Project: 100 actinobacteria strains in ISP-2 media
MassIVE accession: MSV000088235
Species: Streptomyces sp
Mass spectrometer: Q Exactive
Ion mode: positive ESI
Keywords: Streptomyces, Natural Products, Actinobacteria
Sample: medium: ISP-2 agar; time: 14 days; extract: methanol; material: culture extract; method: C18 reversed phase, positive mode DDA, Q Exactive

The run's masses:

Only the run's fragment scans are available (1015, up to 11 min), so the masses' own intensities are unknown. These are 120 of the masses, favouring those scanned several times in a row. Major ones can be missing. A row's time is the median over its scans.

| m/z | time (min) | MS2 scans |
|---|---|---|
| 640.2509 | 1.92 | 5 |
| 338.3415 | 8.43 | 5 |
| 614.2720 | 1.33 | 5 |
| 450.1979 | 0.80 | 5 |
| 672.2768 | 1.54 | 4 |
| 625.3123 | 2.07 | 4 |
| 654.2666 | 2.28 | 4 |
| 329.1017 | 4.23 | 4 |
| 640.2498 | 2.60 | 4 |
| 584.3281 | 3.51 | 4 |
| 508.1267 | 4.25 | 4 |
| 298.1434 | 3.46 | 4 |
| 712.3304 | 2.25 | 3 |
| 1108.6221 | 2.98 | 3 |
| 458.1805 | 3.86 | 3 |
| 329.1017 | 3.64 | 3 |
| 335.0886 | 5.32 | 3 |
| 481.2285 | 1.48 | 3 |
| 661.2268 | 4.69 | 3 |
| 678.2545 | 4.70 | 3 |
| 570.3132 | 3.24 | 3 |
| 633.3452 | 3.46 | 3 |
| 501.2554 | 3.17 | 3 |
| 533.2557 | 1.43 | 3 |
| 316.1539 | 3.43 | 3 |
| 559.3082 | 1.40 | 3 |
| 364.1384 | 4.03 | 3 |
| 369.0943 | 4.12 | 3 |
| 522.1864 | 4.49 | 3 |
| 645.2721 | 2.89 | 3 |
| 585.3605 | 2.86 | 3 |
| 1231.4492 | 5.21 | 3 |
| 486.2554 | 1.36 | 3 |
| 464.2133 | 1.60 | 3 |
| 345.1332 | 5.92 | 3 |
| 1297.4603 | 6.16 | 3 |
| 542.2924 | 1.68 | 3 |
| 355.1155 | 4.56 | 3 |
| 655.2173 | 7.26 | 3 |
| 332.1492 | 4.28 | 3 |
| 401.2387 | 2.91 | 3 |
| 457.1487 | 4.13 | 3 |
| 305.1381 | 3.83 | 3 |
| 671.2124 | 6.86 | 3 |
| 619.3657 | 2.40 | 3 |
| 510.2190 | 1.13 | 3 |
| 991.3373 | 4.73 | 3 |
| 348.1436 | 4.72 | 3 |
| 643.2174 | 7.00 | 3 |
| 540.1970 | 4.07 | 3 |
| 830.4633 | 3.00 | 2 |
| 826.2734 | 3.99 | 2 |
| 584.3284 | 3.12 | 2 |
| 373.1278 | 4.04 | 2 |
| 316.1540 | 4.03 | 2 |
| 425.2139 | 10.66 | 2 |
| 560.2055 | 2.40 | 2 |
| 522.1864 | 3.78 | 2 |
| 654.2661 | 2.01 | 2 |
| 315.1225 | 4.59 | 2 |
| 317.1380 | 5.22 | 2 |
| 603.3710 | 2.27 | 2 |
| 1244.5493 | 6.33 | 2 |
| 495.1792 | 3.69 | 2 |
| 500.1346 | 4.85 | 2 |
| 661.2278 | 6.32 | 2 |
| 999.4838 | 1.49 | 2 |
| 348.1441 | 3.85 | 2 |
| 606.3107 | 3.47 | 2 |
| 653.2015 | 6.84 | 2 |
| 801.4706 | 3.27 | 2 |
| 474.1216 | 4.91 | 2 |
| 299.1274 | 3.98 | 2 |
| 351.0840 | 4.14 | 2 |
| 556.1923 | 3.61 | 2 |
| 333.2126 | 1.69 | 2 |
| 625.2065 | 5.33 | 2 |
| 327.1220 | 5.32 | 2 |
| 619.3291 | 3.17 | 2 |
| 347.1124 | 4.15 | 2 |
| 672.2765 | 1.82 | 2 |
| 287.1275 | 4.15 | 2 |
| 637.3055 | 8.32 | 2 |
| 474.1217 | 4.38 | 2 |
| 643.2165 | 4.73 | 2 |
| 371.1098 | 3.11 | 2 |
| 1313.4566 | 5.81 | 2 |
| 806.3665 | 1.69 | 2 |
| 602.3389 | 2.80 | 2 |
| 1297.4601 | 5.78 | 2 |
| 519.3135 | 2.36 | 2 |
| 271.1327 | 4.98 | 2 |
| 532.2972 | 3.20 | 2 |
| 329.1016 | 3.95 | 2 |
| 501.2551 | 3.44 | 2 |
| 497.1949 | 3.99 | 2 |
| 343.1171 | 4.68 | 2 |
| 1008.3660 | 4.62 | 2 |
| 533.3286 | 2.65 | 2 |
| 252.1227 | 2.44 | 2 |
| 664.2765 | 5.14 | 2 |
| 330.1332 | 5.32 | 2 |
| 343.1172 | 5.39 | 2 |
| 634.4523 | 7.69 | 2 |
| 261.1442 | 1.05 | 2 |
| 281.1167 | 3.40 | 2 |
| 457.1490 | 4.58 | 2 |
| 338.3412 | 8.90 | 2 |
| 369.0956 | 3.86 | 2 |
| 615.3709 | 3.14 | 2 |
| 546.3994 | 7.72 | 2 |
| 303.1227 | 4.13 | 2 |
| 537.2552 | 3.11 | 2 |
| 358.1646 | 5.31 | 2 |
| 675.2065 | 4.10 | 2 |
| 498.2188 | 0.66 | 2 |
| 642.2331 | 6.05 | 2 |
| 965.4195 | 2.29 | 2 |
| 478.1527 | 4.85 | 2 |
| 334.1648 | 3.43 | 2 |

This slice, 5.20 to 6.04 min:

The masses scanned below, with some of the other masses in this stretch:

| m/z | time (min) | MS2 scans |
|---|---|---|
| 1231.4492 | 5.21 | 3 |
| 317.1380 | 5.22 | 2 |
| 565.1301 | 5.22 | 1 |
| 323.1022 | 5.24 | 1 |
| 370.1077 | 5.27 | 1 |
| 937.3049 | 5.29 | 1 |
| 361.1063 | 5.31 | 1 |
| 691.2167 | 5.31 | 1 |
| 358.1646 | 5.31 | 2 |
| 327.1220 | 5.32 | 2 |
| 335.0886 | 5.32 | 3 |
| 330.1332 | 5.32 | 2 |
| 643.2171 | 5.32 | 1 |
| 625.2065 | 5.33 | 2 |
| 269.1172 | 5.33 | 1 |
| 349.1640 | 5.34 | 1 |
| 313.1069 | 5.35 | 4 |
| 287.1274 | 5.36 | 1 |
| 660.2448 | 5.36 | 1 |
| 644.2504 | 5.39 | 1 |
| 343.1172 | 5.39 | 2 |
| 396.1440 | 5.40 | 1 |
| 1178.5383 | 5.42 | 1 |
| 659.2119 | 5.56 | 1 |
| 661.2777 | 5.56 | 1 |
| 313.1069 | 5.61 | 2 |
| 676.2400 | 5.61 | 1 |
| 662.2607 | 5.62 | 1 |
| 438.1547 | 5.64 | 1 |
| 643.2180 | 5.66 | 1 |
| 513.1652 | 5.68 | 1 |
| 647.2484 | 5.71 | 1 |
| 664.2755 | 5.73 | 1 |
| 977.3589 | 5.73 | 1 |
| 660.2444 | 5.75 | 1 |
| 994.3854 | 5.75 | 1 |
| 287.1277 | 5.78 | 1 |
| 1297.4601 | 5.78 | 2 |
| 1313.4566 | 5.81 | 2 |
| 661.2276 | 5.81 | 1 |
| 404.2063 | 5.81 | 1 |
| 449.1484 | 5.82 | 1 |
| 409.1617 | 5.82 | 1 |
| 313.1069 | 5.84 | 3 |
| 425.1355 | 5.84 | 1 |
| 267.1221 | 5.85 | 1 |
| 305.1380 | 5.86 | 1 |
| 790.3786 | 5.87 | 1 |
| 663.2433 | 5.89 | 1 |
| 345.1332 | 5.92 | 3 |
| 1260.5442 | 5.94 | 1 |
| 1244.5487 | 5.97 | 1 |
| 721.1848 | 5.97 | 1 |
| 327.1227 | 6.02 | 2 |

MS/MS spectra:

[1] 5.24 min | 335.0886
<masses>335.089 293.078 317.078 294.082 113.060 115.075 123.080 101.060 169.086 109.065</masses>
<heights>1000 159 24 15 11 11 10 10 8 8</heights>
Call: C18H16NaO5+; most likely C18H16O5 as [M+Na]+. No structure assigned. Confidence 0.86.
Annotated peaks:
  101.060: C5H9O2+
  109.065: C7H9O+
  113.060: C6H9O2+
  115.075: C6H11O2+
  123.080: C8H11O+
  293.078: C16H14NaO4+ (C2H2O lost)
  317.078: C18H14NaO4+ (H2O lost)
  335.089: precursor

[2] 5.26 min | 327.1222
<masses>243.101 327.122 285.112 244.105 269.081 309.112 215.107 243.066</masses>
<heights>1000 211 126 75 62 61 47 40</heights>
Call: C19H19O5+; most likely C19H18O5 as [M+H]+. No structure assigned. Confidence 0.92.
Annotated peaks:
  215.107: C14H15O2+
  243.101: C15H15O3+ (C4H4O2 lost)
  269.081: C16H13O4+ (C3H6O lost)
  285.112: C17H17O4+ (C2H2O lost)
  309.112: C19H17O4+ (H2O lost)
  327.122: precursor
Candidates for C19H18O5 [M+H]+, with the chance of each:
  CC(=O)CC1=CC2=CCCc3c4c(cc(c32)O1)OC(C)(O)CC4=O: 14%
  CCCCc1cc(=O)c2c(Cc3cc(O)cc(=O)o3)cccc2o1 (in silico): 8%
  Unguinol, CC=C(C)c1cc(O)c(C)c2c1Oc1cc(O)cc(C)c1C(=O)O2: 5%
  other: 73%

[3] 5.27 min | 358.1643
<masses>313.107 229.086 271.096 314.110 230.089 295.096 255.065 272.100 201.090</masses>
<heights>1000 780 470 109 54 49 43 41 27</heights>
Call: The ion is C20H24NO5+. Confidence 0.99.
Annotated peaks:
  229.086: C14H13O3+
  255.065: C15H11O4+
  271.096: C16H15O4+ (C4H9NO lost)
  295.096: C18H15O4+
  313.107: C18H17O5+ (C2H7N lost)

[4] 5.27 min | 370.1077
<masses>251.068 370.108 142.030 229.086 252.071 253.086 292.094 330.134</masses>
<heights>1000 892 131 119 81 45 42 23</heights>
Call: Tentative formulas, best first: C18H21NNaO4S+ 0.14.

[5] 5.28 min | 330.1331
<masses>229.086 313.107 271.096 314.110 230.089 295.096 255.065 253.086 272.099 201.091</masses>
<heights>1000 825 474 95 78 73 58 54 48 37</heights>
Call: Appears at about the same time as scan 1, and the two masses fit one molecule, C18H16O5, as [M+Na]+ there and [M+NH4]+ here. The ion is then C18H20NO5+.
Annotated peaks:
  229.086: C14H13O3+
  253.086: C16H13O3+ (C2H7NO2 lost)
  255.065: C15H11O4+ (C3H9NO lost)
  271.096: C16H15O4+ (C2H5NO lost)
  295.096: C18H15O4+ (H2O + NH3 lost)
  313.107: C18H17O5+ (NH3 lost)

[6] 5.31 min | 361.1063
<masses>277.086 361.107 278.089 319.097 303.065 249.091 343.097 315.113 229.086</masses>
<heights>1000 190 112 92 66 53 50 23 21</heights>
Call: Ion formula probably C22H17O5+. Confidence 0.87.
Annotated peaks:
  249.091: C17H13O2+
  277.086: C18H13O3+ (C4H4O2 lost)
  303.065: C19H11O4+ (C3H6O lost)
  319.097: C20H15O4+ (C2H2O lost)
  343.097: C22H15O4+ (H2O lost)
  361.107: precursor
Candidates for C22H16O5 [M+H]+, with the chance of each:
  (5-acetyl-4-acetyloxyfluoranthen-8-yl) acetate, CC(=O)Oc1ccc2c(c1)-c1cc(C(C)=O)c(OC(C)=O)c3cccc-2c13: 10%
  other: 90%

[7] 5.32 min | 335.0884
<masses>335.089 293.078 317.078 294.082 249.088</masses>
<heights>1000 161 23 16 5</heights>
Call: The ion is C18H16NaO5+. Confidence 0.91.
Annotated peaks:
  293.078: C16H14NaO4+ (C2H2O lost)
  317.078: C18H14NaO4+ (H2O lost)
  335.089: precursor

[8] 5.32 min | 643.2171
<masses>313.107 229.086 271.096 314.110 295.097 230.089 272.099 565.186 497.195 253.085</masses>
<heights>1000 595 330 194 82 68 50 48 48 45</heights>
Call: Ion formula probably C36H35O11+. Another ion of the same compound would help confirm this. Confidence 0.82.
Annotated peaks:
  229.086: C14H13O3+
  253.085: C16H13O3+
  271.096: C16H15O4+
  295.097: C18H15O4+
  313.107: C18H17O5+
  497.195: C31H29O6+
  565.186: C34H29O8+ (C2H6O3 lost)

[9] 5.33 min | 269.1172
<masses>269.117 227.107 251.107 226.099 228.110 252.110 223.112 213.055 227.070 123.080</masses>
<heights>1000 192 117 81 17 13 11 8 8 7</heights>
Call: The ion is C17H17O3+. Confidence 0.98.
Annotated peaks:
  213.055: C13H9O3+ (C4H8 lost)
  223.112: C16H15O+ (CH2O2 lost)
  226.099: C15H14O2+•
  227.070: C14H11O3+ (C3H6 lost)
  227.107: C15H15O2+ (C2H2O lost)
  251.107: C17H15O2+ (H2O lost)
  269.117: precursor

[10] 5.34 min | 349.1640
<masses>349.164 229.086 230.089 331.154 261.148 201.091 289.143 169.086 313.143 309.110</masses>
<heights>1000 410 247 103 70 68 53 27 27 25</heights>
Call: The ion is C19H25O6+. Confidence 0.92.
Annotated peaks:
  169.086: C9H13O3+
  201.091: C13H13O2+
  229.086: C14H13O3+
  261.148: C16H21O3+ (C3H4O3 lost)
  289.143: C17H21O4+ (C2H4O2 lost)
  313.143: C19H21O4+ (2 H2O lost)
  331.154: C19H23O5+ (H2O lost)
  349.164: precursor

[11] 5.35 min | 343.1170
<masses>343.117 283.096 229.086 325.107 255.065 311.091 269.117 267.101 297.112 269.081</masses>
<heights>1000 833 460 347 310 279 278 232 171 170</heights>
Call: The ion is C19H19O6+. Confidence 1.00.
Annotated peaks:
  229.086: C14H13O3+
  255.065: C15H11O4+ (C4H8O2 lost)
  267.101: C17H15O3+ (C2H4O3 lost)
  269.081: C16H13O4+ (C3H6O2 lost)
  269.117: C17H17O3+ (C2H2O3 lost)
  283.096: C17H15O4+ (C2H4O2 lost)
  297.112: C18H17O4+ (CH2O2 lost)
  311.091: C18H15O5+ (CH4O lost)
  325.107: C19H17O5+ (H2O lost)
  343.117: precursor

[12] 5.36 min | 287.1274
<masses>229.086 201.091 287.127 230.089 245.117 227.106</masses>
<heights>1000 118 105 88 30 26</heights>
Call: The ion is C17H19O4+. Confidence 0.99.
Annotated peaks:
  201.091: C13H13O2+ (C4H6O2 lost)
  229.086: C14H13O3+ (C3H6O lost)
  287.127: precursor

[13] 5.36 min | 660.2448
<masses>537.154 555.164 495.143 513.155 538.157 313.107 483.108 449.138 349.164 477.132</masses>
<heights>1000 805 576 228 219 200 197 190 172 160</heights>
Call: Unknown.

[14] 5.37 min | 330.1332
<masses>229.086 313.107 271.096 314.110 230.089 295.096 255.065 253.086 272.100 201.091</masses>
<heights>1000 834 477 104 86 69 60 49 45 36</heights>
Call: Appears at about the same time as scan 1, and together they fit one molecule, C18H16O5, as [M+Na]+ there and [M+NH4]+ here. So this ion is probably C18H20NO5+.
Annotated peaks:
  229.086: C14H13O3+
  253.086: C16H13O3+ (C2H7NO2 lost)
  255.065: C15H11O4+ (C3H9NO lost)
  271.096: C16H15O4+ (C2H5NO lost)
  295.096: C18H15O4+ (H2O + NH3 lost)
  313.107: C18H17O5+ (NH3 lost)

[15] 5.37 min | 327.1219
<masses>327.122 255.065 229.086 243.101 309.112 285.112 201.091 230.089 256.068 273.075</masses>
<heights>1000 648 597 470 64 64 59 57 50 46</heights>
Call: The ion is C19H19O5+. Confidence 0.94.
Annotated peaks:
  201.091: C13H13O2+
  229.086: C14H13O3+ (C5H6O2 lost)
  243.101: C15H15O3+ (C4H4O2 lost)
  255.065: C15H11O4+ (C4H8O lost)
  273.075: C15H13O5+ (C4H6 lost)
  285.112: C17H17O4+ (C2H2O lost)
  309.112: C19H17O4+ (H2O lost)
  327.122: precursor

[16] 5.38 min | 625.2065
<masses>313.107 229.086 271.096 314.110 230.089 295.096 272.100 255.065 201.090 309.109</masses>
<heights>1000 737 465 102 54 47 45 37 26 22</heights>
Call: Appears at about the same time as scan 1, and the two masses fit one molecule, C18H16O5, as [M+Na]+ there and [2M+H]+ here. So this ion is probably C36H33O10+.
Annotated peaks:
  229.086: C14H13O3+
  271.096: C16H15O4+
  295.096: C18H15O4+
  313.107: C18H17O5+

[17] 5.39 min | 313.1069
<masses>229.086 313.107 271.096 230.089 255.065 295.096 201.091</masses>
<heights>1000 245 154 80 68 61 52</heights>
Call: The ion is C18H17O5+. Confidence 0.99.
Annotated peaks:
  201.091: C13H13O2+
  229.086: C14H13O3+ (C4H4O2 lost)
  255.065: C15H11O4+ (C3H6O lost)
  271.096: C16H15O4+ (C2H2O lost)
  295.096: C18H15O4+ (H2O lost)
  313.107: precursor

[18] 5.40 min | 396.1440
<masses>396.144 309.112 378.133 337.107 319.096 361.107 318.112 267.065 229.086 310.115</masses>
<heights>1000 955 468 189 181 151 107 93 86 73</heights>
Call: The ion is C22H22NO6+. Confidence 0.98.
Annotated peaks:
  229.086: C14H13O3+
  267.065: C16H11O4+
  309.112: C19H17O4+ (C3H5NO2 lost)
  318.112: C20H16NO3+ (C2H6O3 lost)
  319.096: C20H15O4+ (C2H7NO2 lost)
  337.107: C20H17O5+ (C2H5NO lost)
  361.107: C22H17O5+ (H2O + NH3 lost)
  378.133: C22H20NO5+ (H2O lost)
  396.144: precursor

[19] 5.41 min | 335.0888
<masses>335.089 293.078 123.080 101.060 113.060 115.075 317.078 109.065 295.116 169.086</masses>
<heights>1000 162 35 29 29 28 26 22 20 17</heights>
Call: C18H16NaO5+; most likely C18H16O5 as [M+Na]+. No structure assigned. Confidence 0.86.
Annotated peaks:
  101.060: C5H9O2+
  109.065: C7H9O+
  113.060: C6H9O2+
  115.075: C6H11O2+
  123.080: C8H11O+
  293.078: C16H14NaO4+ (C2H2O lost)
  317.078: C18H14NaO4+ (H2O lost)
  335.089: precursor

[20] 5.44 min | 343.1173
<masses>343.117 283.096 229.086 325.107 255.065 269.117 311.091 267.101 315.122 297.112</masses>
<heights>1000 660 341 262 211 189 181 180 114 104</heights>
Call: The ion is C19H19O6+. Confidence 1.00.
Annotated peaks:
  229.086: C14H13O3+
  255.065: C15H11O4+ (C4H8O2 lost)
  267.101: C17H15O3+ (C2H4O3 lost)
  269.117: C17H17O3+ (C2H2O3 lost)
  283.096: C17H15O4+ (C2H4O2 lost)
  297.112: C18H17O4+ (CH2O2 lost)
  311.091: C18H15O5+ (CH4O lost)
  315.122: C18H19O5+ (CO lost)
  325.107: C19H17O5+ (H2O lost)
  343.117: precursor

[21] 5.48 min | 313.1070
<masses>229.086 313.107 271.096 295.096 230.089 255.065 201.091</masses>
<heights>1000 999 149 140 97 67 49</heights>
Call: The ion is C18H17O5+. Confidence 0.99.
Annotated peaks:
  201.091: C13H13O2+
  229.086: C14H13O3+ (C4H4O2 lost)
  255.065: C15H11O4+ (C3H6O lost)
  271.096: C16H15O4+ (C2H2O lost)
  295.096: C18H15O4+ (H2O lost)
  313.107: precursor

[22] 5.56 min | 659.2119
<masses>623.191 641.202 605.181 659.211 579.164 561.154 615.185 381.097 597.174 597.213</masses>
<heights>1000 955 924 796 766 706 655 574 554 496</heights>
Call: Ion formula probably C36H35O12+. Confidence 0.86.
Annotated peaks:
  381.097: C21H17O7+
  561.154: C34H25O8+
  579.164: C34H27O9+
  597.174: C34H29O10+ (C2H6O2 lost)
  597.213: C35H33O9+ (CH2O3 lost)
  605.181: C36H29O9+ (3 H2O lost)
  615.185: C34H31O11+ (C2H4O lost)
  623.191: C36H31O10+ (2 H2O lost)
  641.202: C36H33O11+ (H2O lost)
  659.211: precursor

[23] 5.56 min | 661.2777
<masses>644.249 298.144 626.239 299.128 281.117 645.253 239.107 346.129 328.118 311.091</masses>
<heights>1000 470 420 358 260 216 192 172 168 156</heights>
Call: Mass differences fit H2O + NH3 to 626.239. Tentative formulas, best first: C36H41N2O10+ 0.16.

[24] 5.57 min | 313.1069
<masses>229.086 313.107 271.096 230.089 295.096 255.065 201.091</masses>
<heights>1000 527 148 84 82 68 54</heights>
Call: The ion is C18H17O5+. Confidence 0.99.
Annotated peaks:
  201.091: C13H13O2+
  229.086: C14H13O3+ (C4H4O2 lost)
  255.065: C15H11O4+ (C3H6O lost)
  271.096: C16H15O4+ (C2H2O lost)
  295.096: C18H15O4+ (H2O lost)
  313.107: precursor

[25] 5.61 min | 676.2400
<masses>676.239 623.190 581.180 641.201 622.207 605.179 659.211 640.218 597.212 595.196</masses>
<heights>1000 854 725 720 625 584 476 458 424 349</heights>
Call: Mass differences fit H2O + NH3 to 641.201, 2 H2O to 640.218, 3 H2O to 622.207. Tentative formulas, best first: C36H38NO12+ 0.52. Under C36H38NO12+: fragment formulas: 659.211 C36H35O12+, 641.201 C36H33O11+, 640.218 C36H34NO10+, 623.190 C36H31O10+, 622.207 C36H32NO9+, 605.179 C36H29O9+, 597.212 C35H33O9+, 595.196 C35H31O9+, 581.180 C34H29O9+.

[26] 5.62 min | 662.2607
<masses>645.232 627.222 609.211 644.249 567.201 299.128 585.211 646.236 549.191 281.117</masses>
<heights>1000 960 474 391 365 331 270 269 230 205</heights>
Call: Mass differences fit H2O to 644.249.

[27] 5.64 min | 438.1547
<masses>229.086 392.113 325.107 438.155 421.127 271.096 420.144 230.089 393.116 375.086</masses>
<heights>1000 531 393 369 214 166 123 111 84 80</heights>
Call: Ion formula probably C24H24NO7+. Confidence 0.81.
Annotated peaks:
  229.086: C14H13O3+
  271.096: C16H15O4+
  325.107: C19H17O5+
  375.086: C22H15O6+
  392.113: C22H18NO6+ (C2H6O lost)
  420.144: C24H22NO6+ (H2O lost)
  421.127: C24H21O7+ (NH3 lost)
  438.155: precursor

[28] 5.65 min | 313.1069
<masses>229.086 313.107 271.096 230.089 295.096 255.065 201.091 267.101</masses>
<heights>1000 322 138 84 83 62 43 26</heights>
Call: The ion is C18H17O5+. Confidence 0.99.
Annotated peaks:
  201.091: C13H13O2+
  229.086: C14H13O3+ (C4H4O2 lost)
  255.065: C15H11O4+ (C3H6O lost)
  271.096: C16H15O4+ (C2H2O lost)
  295.096: C18H15O4+ (H2O lost)
  313.107: precursor

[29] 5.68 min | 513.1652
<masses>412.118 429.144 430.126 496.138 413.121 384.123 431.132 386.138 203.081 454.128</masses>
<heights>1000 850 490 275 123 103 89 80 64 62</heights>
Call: Ion formula probably C29H25N2O7+. Confidence 0.60.
Annotated peaks:
  203.081: C11H11N2O2+
  384.123: C24H18NO4+
  386.138: C24H20NO4+
  412.118: C25H18NO5+
  429.144: C25H21N2O5+ (C4H4O2 lost)
  454.128: C27H20NO6+ (C2H5NO lost)
  496.138: C29H22NO7+ (NH3 lost)

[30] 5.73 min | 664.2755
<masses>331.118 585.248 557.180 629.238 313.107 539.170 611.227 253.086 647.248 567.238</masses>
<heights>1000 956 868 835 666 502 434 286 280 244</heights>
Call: Ion formula probably C36H42NO11+. Another ion of the same compound would help confirm this. Confidence 0.84.
Annotated peaks:
  253.086: C16H13O3+
  313.107: C18H17O5+
  331.118: C18H19O6+
  567.238: C35H35O7+
  585.248: C35H37O8+ (CH5NO3 lost)
  611.227: C36H35O9+ (2 H2O + NH3 lost)
  629.238: C36H37O10+ (H2O + NH3 lost)
  647.248: C36H39O11+ (NH3 lost)

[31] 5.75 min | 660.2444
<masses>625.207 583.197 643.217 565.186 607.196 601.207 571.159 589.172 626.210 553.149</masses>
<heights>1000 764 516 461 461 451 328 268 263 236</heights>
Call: Ion formula probably C36H38NO11+. Confidence 0.81.
Annotated peaks:
  565.186: C34H29O8+
  571.159: C32H27O10+ (C4H11NO lost)
  583.197: C34H31O9+ (C2H7NO2 lost)
  589.172: C32H29O11+ (C4H9N lost)
  601.207: C34H33O10+ (C2H5NO lost)
  607.196: C36H31O9+ (2 H2O + NH3 lost)
  625.207: C36H33O10+ (H2O + NH3 lost)
  643.217: C36H35O11+ (NH3 lost)

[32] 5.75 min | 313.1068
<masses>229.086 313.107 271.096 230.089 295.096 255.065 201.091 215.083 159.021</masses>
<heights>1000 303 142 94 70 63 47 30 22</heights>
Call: The ion is C18H17O5+. Confidence 0.99.
Annotated peaks:
  201.091: C13H13O2+
  229.086: C14H13O3+ (C4H4O2 lost)
  255.065: C15H11O4+ (C3H6O lost)
  271.096: C16H15O4+ (C2H2O lost)
  295.096: C18H15O4+ (H2O lost)
  313.107: precursor

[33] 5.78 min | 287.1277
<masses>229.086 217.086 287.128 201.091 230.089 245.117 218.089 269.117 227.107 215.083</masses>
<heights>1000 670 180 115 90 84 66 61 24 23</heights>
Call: The ion is C17H19O4+. Confidence 0.99.
Annotated peaks:
  201.091: C13H13O2+ (C4H6O2 lost)
  217.086: C13H13O3+ (C4H6O lost)
  229.086: C14H13O3+ (C3H6O lost)
  245.117: C15H17O3+ (C2H2O lost)
  269.117: C17H17O3+ (H2O lost)
  287.128: precursor

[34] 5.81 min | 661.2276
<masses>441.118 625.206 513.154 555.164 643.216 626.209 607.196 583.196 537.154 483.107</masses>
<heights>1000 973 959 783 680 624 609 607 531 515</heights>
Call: Ion formula probably C36H37O12+. Confidence 0.79.
Annotated peaks:
  441.118: C23H21O9+
  483.107: C28H19O8+
  513.154: C30H25O8+
  555.164: C32H27O9+
  583.196: C34H31O9+ (C2H6O3 lost)
  607.196: C36H31O9+ (3 H2O lost)
  625.206: C36H33O10+ (2 H2O lost)
  643.216: C36H35O11+ (H2O lost)

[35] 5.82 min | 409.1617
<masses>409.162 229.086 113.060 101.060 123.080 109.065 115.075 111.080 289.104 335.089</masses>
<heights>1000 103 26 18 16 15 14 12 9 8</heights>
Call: Ion formula probably C22H26NaO6+. Confidence 0.68.
Annotated peaks:
  101.060: C5H9O2+
  109.065: C7H9O+
  111.080: C7H11O+
  113.060: C6H9O2+
  115.075: C6H11O2+
  123.080: C8H11O+
  229.086: C14H13O3+
  289.104: C14H18NaO5+
  335.089: C18H16NaO5+ (C4H10O lost)
  409.162: precursor

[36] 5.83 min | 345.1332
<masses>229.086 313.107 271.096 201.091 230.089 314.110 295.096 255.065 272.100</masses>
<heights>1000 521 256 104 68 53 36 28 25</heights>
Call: C19H21O6+; most likely C19H20O6 as [M+H]+. No structure assigned. Confidence 0.86.
Annotated peaks:
  201.091: C13H13O2+
  229.086: C14H13O3+
  271.096: C16H15O4+ (C3H6O2 lost)
  313.107: C18H17O5+ (CH4O lost)

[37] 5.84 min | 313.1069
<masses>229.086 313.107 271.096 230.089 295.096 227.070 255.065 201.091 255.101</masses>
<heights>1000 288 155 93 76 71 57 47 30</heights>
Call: The ion is C18H17O5+. Confidence 0.99.
Annotated peaks:
  201.091: C13H13O2+
  227.070: C14H11O3+ (C4H6O2 lost)
  229.086: C14H13O3+ (C4H4O2 lost)
  255.065: C15H11O4+ (C3H6O lost)
  271.096: C16H15O4+ (C2H2O lost)
  295.096: C18H15O4+ (H2O lost)
  313.107: precursor

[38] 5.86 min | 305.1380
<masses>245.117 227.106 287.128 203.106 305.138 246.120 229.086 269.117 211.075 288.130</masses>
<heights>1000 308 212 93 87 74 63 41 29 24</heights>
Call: The ion is C17H21O5+. Confidence 0.99.
Annotated peaks:
  203.106: C13H15O2+
  227.106: C15H15O2+ (C2H6O3 lost)
  229.086: C14H13O3+ (C3H8O2 lost)
  245.117: C15H17O3+ (C2H4O2 lost)
  269.117: C17H17O3+ (2 H2O lost)
  287.128: C17H19O4+ (H2O lost)
  305.138: precursor

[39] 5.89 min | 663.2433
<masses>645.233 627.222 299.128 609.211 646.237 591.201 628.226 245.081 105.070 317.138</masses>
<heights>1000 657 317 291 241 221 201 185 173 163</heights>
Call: Ion formula probably C36H39O12+. Confidence 0.90.
Annotated peaks:
  105.070: C8H9+
  245.081: C14H13O4+
  299.128: C18H19O4+
  317.138: C18H21O5+
  591.201: C36H31O8+
  609.211: C36H33O9+ (3 H2O lost)
  627.222: C36H35O10+ (2 H2O lost)
  645.233: C36H37O11+ (H2O lost)

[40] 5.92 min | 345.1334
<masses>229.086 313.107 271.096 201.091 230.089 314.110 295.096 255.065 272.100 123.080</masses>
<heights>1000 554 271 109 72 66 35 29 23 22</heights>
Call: C19H21O6+; most likely C19H20O6 as [M+H]+. No structure assigned. Confidence 0.86.
Annotated peaks:
  201.091: C13H13O2+
  229.086: C14H13O3+
  271.096: C16H15O4+ (C3H6O2 lost)
  313.107: C18H17O5+ (CH4O lost)

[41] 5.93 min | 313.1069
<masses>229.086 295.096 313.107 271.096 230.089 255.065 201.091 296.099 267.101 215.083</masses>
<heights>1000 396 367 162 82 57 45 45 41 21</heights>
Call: The ion is C18H17O5+. Confidence 0.99.
Annotated peaks:
  201.091: C13H13O2+
  229.086: C14H13O3+ (C4H4O2 lost)
  255.065: C15H11O4+ (C3H6O lost)
  267.101: C17H15O3+ (CH2O2 lost)
  271.096: C16H15O4+ (C2H2O lost)
  295.096: C18H15O4+ (H2O lost)
  313.107: precursor

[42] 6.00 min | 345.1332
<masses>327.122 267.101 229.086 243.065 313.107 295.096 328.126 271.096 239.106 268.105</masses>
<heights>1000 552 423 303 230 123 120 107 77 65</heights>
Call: C19H21O6+; most likely C19H20O6 as [M+H]+. No structure assigned. Confidence 0.93.
Annotated peaks:
  229.086: C14H13O3+
  239.106: C16H15O2+
  243.065: C14H11O4+
  267.101: C17H15O3+ (C2H6O3 lost)
  271.096: C16H15O4+ (C3H6O2 lost)
  295.096: C18H15O4+
  313.107: C18H17O5+ (CH4O lost)
  327.122: C19H19O5+ (H2O lost)

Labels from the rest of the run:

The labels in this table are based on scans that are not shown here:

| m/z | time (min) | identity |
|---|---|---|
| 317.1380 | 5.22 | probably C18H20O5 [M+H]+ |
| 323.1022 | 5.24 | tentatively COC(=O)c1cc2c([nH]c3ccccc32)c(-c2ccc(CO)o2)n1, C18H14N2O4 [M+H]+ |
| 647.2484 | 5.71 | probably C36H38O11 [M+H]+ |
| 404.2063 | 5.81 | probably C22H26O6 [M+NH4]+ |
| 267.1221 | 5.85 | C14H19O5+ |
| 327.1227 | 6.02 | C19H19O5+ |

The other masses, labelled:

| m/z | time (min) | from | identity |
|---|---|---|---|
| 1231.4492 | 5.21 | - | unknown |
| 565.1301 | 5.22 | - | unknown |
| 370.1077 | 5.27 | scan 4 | unknown |
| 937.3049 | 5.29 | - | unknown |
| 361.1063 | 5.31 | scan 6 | tentatively C22H17O5+ |
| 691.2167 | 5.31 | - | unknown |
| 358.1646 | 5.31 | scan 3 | C20H24NO5+ |
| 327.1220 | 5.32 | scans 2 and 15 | probably C19H18O5 [M+H]+ |
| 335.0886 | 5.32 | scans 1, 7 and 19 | probably C18H16O5 [M+Na]+ |
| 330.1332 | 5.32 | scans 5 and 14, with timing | probably [M+NH4]+ of the molecule that gives 335.0886 (C18H16O5) |
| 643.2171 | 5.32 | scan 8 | tentatively C36H35O11+ |
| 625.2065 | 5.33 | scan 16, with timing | probably [2M+H]+ of the molecule that gives 335.0886 (C18H16O5) |
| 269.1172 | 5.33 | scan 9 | C17H17O3+ |
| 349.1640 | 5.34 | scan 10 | C19H25O6+ |
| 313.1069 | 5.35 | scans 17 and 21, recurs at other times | C18H17O5+ (perhaps background, or a peak's tail) |
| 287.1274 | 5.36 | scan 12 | C17H19O4+ |
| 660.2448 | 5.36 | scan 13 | unknown |
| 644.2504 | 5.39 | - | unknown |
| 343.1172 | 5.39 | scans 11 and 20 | C19H19O6+ |
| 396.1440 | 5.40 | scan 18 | C22H22NO6+ |
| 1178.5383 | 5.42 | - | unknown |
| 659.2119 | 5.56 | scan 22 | tentatively C36H35O12+ |
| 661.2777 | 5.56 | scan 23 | unknown |
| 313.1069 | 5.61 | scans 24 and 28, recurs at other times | C18H17O5+ (perhaps background, or a peak's tail) |
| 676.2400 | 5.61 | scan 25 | unknown |
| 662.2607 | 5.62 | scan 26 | unknown |
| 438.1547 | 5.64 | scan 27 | tentatively C24H24NO7+ |
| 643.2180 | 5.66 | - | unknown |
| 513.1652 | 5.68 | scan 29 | tentatively C29H25N2O7+ |
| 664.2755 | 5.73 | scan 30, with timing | probably [M+NH4]+ of the molecule that gives 647.2484 (C36H38O11) |
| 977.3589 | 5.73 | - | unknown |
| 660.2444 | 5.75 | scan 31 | tentatively C36H38NO11+ |
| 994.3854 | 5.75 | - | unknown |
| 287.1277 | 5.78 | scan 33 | C17H19O4+ |
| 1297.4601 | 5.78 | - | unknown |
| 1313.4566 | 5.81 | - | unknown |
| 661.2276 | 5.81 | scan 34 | tentatively C36H37O12+ |
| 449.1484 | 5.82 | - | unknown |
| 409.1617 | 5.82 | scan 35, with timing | probably [M+Na]+ of the molecule that gives 404.2063 (C22H26O6) |
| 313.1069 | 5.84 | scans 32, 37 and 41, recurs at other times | C18H17O5+ (perhaps background, or a peak's tail) |
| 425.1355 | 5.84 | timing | probably [M+K]+ of the molecule that gives 404.2063 (C22H26O6) |
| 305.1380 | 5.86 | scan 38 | C17H21O5+ |
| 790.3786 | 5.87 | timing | probably [2M+NH4]+ of the molecule that gives 404.2063 (C22H26O6) |
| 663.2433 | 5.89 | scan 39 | tentatively C36H39O12+ |
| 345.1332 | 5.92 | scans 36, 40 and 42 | probably C19H20O6 [M+H]+ |
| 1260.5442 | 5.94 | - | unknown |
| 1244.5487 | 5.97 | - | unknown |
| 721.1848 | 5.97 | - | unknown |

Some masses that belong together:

- At 5.32 min, 3 masses probably come from one molecule, C18H16O5: 335.0886 [M+Na]+, 330.1332 [M+NH4]+ and 625.2065 [2M+H]+.
- At 5.71 min, 2 masses probably come from one molecule, C36H38O11: 647.2484 [M+H]+ and 664.2755 [M+NH4]+.
- At 5.81 min, 4 masses probably come from one molecule, C22H26O6: 404.2063 [M+NH4]+, 409.1617 [M+Na]+, 425.1355 [M+K]+ and 790.3786 [2M+NH4]+.